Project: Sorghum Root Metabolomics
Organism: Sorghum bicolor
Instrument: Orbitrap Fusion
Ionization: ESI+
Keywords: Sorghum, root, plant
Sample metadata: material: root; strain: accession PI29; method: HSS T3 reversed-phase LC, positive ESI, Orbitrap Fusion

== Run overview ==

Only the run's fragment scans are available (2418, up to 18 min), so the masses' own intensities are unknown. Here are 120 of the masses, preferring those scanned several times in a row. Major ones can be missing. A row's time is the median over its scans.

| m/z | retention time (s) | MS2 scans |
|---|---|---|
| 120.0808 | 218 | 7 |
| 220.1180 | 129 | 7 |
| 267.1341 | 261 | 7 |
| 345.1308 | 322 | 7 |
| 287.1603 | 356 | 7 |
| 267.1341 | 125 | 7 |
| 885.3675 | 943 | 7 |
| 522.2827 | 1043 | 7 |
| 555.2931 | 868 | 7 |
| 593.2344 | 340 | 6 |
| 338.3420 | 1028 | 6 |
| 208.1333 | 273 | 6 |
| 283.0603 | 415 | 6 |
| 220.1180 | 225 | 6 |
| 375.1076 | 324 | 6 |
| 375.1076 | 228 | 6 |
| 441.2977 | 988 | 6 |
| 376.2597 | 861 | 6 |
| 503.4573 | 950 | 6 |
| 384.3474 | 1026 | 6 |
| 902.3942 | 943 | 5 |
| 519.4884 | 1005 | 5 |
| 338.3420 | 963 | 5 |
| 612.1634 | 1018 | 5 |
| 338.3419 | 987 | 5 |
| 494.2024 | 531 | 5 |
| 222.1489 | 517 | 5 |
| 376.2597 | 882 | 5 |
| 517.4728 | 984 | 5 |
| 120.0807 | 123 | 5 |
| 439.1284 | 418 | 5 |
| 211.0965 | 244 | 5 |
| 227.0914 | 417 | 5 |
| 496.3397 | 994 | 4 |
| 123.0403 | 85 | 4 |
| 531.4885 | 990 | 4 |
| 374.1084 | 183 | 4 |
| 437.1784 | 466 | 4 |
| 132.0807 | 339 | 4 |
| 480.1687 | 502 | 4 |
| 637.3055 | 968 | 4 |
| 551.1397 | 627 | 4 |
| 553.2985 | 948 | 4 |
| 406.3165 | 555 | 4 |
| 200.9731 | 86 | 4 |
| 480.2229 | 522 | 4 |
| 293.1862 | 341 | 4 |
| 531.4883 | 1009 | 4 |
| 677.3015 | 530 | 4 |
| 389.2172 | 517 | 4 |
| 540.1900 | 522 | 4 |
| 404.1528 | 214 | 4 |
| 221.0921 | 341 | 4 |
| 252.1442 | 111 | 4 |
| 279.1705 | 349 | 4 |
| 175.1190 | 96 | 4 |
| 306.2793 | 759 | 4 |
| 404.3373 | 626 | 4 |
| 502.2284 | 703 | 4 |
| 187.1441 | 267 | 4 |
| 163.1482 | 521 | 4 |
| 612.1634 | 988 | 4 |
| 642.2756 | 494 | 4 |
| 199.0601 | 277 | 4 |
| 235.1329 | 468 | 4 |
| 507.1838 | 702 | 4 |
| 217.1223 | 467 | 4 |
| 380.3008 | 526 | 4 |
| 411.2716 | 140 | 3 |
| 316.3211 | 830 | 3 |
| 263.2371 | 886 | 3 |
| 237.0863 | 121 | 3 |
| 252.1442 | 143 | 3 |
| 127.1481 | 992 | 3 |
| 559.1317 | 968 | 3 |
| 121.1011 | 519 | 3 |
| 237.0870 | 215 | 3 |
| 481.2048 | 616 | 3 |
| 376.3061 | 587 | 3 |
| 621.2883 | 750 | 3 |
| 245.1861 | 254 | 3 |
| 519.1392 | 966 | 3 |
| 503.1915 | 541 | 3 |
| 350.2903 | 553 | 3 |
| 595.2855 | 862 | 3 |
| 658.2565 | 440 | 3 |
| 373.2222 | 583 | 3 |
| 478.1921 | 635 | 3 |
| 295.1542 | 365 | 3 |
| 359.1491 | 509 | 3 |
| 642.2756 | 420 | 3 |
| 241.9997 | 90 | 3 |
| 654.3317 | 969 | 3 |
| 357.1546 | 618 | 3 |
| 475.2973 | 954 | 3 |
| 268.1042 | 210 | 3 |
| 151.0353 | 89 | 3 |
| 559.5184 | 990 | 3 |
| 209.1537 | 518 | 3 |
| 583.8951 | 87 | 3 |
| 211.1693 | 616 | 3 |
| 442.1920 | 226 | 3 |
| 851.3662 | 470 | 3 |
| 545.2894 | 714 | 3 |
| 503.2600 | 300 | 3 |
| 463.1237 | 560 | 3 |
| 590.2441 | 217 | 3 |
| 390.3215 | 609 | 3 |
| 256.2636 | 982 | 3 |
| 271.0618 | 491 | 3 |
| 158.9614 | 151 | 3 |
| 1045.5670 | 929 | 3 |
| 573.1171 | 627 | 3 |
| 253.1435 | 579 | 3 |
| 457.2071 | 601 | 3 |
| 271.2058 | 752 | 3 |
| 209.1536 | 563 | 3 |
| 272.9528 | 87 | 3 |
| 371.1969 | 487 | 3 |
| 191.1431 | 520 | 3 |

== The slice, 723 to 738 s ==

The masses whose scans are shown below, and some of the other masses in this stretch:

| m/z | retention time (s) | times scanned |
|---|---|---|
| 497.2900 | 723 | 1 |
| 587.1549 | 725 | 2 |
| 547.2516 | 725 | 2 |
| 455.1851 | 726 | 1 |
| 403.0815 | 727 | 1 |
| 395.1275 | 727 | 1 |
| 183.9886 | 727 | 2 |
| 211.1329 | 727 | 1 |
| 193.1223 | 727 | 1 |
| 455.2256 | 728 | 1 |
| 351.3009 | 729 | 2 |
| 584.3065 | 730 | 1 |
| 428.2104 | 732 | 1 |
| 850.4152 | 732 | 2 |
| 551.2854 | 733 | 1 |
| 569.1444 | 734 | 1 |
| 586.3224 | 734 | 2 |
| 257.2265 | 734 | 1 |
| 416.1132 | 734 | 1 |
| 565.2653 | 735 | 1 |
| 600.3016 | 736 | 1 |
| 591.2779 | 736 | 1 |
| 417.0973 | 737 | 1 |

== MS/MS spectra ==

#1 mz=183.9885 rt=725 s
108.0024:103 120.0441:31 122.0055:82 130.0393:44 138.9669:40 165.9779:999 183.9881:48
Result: Mass differences fit H2O to 165.9779. Tentatively 2-hydroxysulfanyl-1,3-benzothiazole, OSc1nc2ccccc2s1 (C7H5NOS2, [M+H]+). (p = 0.58).
Candidates for C7H5NOS2 [M+H]+, with the chance of each:
  58% 2-hydroxysulfanyl-1,3-benzothiazole, OSc1nc2ccccc2s1
  42% not listed

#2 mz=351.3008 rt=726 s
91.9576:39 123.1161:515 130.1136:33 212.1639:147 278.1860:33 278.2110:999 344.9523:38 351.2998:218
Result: C21H39N2O2+; most likely C21H38N2O2 as [M+H]+. No structure assigned. (p = 0.94).
Candidates for C21H38N2O2 [M+H]+, with the chance of each:
  23% CCCCCCCCC1CC(=O)N(C2CC(C)(C)NC(C)(C)C2)C1=O
  5% CCC1C(=O)N(C2CC(C)(C)NC(C)(C)C2)C(=O)C1C(C)(CC)CC
  4% CCC(C)(C)CC1C(=O)N(C2CC(C)(C)NC(C)(C)C2)C(=O)C1(C)C
  68% not listed

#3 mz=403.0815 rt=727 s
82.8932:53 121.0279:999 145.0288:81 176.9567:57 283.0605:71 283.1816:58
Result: Ion formula probably C23H15O7+. May be an in-source fragment. (p = 0.79)

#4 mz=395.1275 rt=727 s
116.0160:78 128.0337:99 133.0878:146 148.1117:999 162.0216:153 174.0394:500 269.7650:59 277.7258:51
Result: Low-mass fragments fit 174.0394 C6H8NO5+, 148.1117 C10H14N+, 128.0337 C5H6NO3+. Ranked ion formulas (unconfirmed): C18H23N2O6S+, score 0.75. If right, neutral C18H22N2O6S, [M+H]+.

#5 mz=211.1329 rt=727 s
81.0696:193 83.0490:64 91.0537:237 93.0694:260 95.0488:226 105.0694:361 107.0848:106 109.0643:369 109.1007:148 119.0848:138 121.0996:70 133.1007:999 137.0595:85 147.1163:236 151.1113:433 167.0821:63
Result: [M+H]+ of Jasmonic acid (C12H18O3); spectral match. CCC=CCC1C(=O)CCC1CC(=O)O Regioisomers cannot be ruled out by MS2.

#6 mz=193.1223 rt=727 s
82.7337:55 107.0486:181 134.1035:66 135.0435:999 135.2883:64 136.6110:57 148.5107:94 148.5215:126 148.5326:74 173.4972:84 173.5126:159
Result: C12H17O2+; most likely C12H16O2 as [M+H]+. No structure assigned. (p = 0.87).
Candidates for C12H16O2 [M+H]+, with the chance of each:
  14% Benzyl isovalerate, CC(C)CC(=O)OCc1ccccc1
  86% not listed

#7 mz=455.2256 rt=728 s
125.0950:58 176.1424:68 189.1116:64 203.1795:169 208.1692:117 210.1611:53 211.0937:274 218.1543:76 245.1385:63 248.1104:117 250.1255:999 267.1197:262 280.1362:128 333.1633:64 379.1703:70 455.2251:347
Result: Ion formula probably C21H36NaO9+. This scan alone may not settle the call. Some main peaks are unassigned, so the spectrum may be mixed.

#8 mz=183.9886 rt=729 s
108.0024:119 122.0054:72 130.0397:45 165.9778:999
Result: Mass differences fit H2O to 165.9778. Tentatively 2-hydroxysulfanyl-1,3-benzothiazole, OSc1nc2ccccc2s1 (C7H5NOS2, [M+H]+). (p = 0.58).
Candidates for C7H5NOS2 [M+H]+, with the chance of each:
  58% 2-hydroxysulfanyl-1,3-benzothiazole, OSc1nc2ccccc2s1
  42% not listed

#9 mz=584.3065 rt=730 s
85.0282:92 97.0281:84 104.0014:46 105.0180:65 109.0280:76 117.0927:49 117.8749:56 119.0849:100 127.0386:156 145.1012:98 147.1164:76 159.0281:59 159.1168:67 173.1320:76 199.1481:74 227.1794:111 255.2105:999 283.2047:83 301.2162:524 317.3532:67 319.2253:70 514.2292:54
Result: C29H46NO11+; most likely C29H42O11 as [M+NH4]+. No structure assigned. (p = 0.95)

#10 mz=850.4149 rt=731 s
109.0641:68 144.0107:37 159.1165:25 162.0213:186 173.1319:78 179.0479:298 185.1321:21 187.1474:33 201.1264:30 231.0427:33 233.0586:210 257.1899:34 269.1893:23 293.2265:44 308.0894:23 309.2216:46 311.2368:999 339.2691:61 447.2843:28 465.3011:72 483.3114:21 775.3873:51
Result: Low-mass fragments fit 173.1319 C13H17+, 109.0641 C7H9O+.

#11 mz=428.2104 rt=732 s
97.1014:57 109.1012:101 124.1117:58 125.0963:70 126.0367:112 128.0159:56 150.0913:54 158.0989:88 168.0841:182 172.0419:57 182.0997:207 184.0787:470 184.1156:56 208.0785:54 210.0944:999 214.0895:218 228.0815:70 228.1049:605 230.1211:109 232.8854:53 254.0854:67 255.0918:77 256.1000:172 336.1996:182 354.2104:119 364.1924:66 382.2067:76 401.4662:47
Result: Ion formula probably C21H34NO6S+. (p = 0.74)

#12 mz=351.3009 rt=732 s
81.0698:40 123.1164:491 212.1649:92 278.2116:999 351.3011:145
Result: C21H39N2O2+; most likely C21H38N2O2 as [M+H]+. No structure assigned.

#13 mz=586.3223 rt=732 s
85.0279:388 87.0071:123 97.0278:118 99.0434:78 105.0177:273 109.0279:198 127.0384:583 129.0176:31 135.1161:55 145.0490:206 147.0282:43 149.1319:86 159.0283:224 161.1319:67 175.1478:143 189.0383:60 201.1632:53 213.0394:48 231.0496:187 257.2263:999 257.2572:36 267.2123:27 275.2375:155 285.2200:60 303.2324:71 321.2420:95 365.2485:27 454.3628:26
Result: C29H48NO11+; most likely C29H44O11 as [M+NH4]+. No structure assigned. (p = 0.97)

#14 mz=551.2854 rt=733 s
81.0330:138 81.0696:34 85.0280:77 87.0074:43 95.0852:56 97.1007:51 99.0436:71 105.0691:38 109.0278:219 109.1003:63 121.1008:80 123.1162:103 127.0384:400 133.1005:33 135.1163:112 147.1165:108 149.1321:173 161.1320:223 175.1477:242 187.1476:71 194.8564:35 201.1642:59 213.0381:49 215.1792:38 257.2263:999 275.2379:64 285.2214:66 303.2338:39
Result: Appears at about the same time as scan 13, and together they fit one molecule, C29H44O11, as [M+NH4]+ there and [M+H-H2O]+ here. Going by this scan only: Tentatively C=C1CC23CCC4C(C)(C(=O)OC5OC(COC(=O)CC(=O)O)C(O)C(O)C5O)CCCC4(C)C2CCC1C3 or a related isomer (C29H42O10, [M+H]+). (p = 0.50).
Candidates for C29H42O10 [M+H]+, with the chance of each:
  28% C=C1CC23CCC4C(C)(C(=O)OC5OC(COC(=O)CC(=O)O)C(O)C(O)C5O)CCCC4(C)C2CCC1C3
  4% C=C1CC23CCC4C(C)(C(=O)OC5OC(CO)C(O)C(O)C5OC(=O)CC(=O)O)CCCC4(C)C2CCC1C3
  68% not listed

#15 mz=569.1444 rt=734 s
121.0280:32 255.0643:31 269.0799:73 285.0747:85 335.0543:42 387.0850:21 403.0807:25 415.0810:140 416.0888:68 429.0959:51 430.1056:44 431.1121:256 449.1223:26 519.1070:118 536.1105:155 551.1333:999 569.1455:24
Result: C32H25O10+; most likely C32H24O10 as [M+H]+. No structure assigned. (p = 0.83)

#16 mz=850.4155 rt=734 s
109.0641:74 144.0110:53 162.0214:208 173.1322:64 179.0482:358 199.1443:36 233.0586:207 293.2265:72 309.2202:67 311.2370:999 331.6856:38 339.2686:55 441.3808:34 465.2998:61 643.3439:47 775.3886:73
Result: Low-mass fragments fit 173.1322 C13H17+, 109.0641 C7H9O+.

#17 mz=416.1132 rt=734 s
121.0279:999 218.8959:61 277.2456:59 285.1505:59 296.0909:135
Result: Ranked ion formulas (unconfirmed): C24H18NO6+, score 0.52. If right, neutral C24H17NO6, [M+H]+.

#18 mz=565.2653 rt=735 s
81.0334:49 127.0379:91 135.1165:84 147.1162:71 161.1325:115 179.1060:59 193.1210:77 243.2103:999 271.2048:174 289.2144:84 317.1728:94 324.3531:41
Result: Ion formula probably C29H41O11+. (p = 0.74)

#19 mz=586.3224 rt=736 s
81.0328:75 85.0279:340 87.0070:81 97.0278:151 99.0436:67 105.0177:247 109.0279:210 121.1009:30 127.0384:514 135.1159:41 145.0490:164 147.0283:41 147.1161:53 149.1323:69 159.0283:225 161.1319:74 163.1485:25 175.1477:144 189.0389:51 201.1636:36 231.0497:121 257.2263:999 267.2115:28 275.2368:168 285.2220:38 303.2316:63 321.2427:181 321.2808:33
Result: C29H48NO11+; most likely C29H44O11 as [M+NH4]+. No structure assigned. (p = 0.97)

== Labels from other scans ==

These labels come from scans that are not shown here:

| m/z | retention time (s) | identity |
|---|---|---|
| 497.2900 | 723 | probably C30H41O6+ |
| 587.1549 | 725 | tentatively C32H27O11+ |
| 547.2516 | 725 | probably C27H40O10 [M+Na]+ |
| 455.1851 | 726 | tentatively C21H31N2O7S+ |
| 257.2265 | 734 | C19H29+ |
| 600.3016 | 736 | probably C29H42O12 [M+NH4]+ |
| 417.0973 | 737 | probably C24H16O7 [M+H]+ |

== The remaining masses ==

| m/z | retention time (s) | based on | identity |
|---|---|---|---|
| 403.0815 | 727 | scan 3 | tentatively C23H15O7+ |
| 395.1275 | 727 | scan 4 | unknown |
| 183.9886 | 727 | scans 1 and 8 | tentatively 2-hydroxysulfanyl-1,3-benzothiazole, C7H5NOS2 [M+H]+, usually a lab contaminant |
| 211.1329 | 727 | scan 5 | putatively Jasmonic acid, C12H18O3 [M+H]+ |
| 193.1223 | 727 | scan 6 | probably C12H16O2 [M+H]+ |
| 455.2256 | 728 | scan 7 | tentatively C21H36NaO9+ (the spectrum may be mixed) |
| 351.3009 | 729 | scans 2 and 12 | probably C21H38N2O2 [M+H]+ |
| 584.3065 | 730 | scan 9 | probably C29H42O11 [M+NH4]+ |
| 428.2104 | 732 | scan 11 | tentatively C21H34NO6S+ |
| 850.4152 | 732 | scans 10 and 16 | unknown |
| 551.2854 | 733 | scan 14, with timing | tentatively C=C1CC23CCC4C(C)(C(=O)OC5OC(COC(=O)CC(=O)O)C(O)C(O)C5O)CCCC4(C)C2CCC1C3 or an isomer, C29H42O10 [M+H]+, though it may just be [M+H-H2O]+ of the molecule that gives 586.3224 (C29H44O11) |
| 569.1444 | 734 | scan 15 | probably C32H24O10 [M+H]+ |
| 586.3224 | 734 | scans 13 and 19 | probably C29H44O11 [M+NH4]+ |
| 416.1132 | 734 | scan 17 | unknown |
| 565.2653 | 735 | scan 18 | tentatively C29H41O11+ |
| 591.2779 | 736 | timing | probably [M+Na]+ of the molecule that gives 586.3224 (C29H44O11) |

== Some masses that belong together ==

- At 734 s, 2 masses probably come from one molecule, C29H44O11: 586.3224 [M+NH4]+ and 591.2779 [M+Na]+.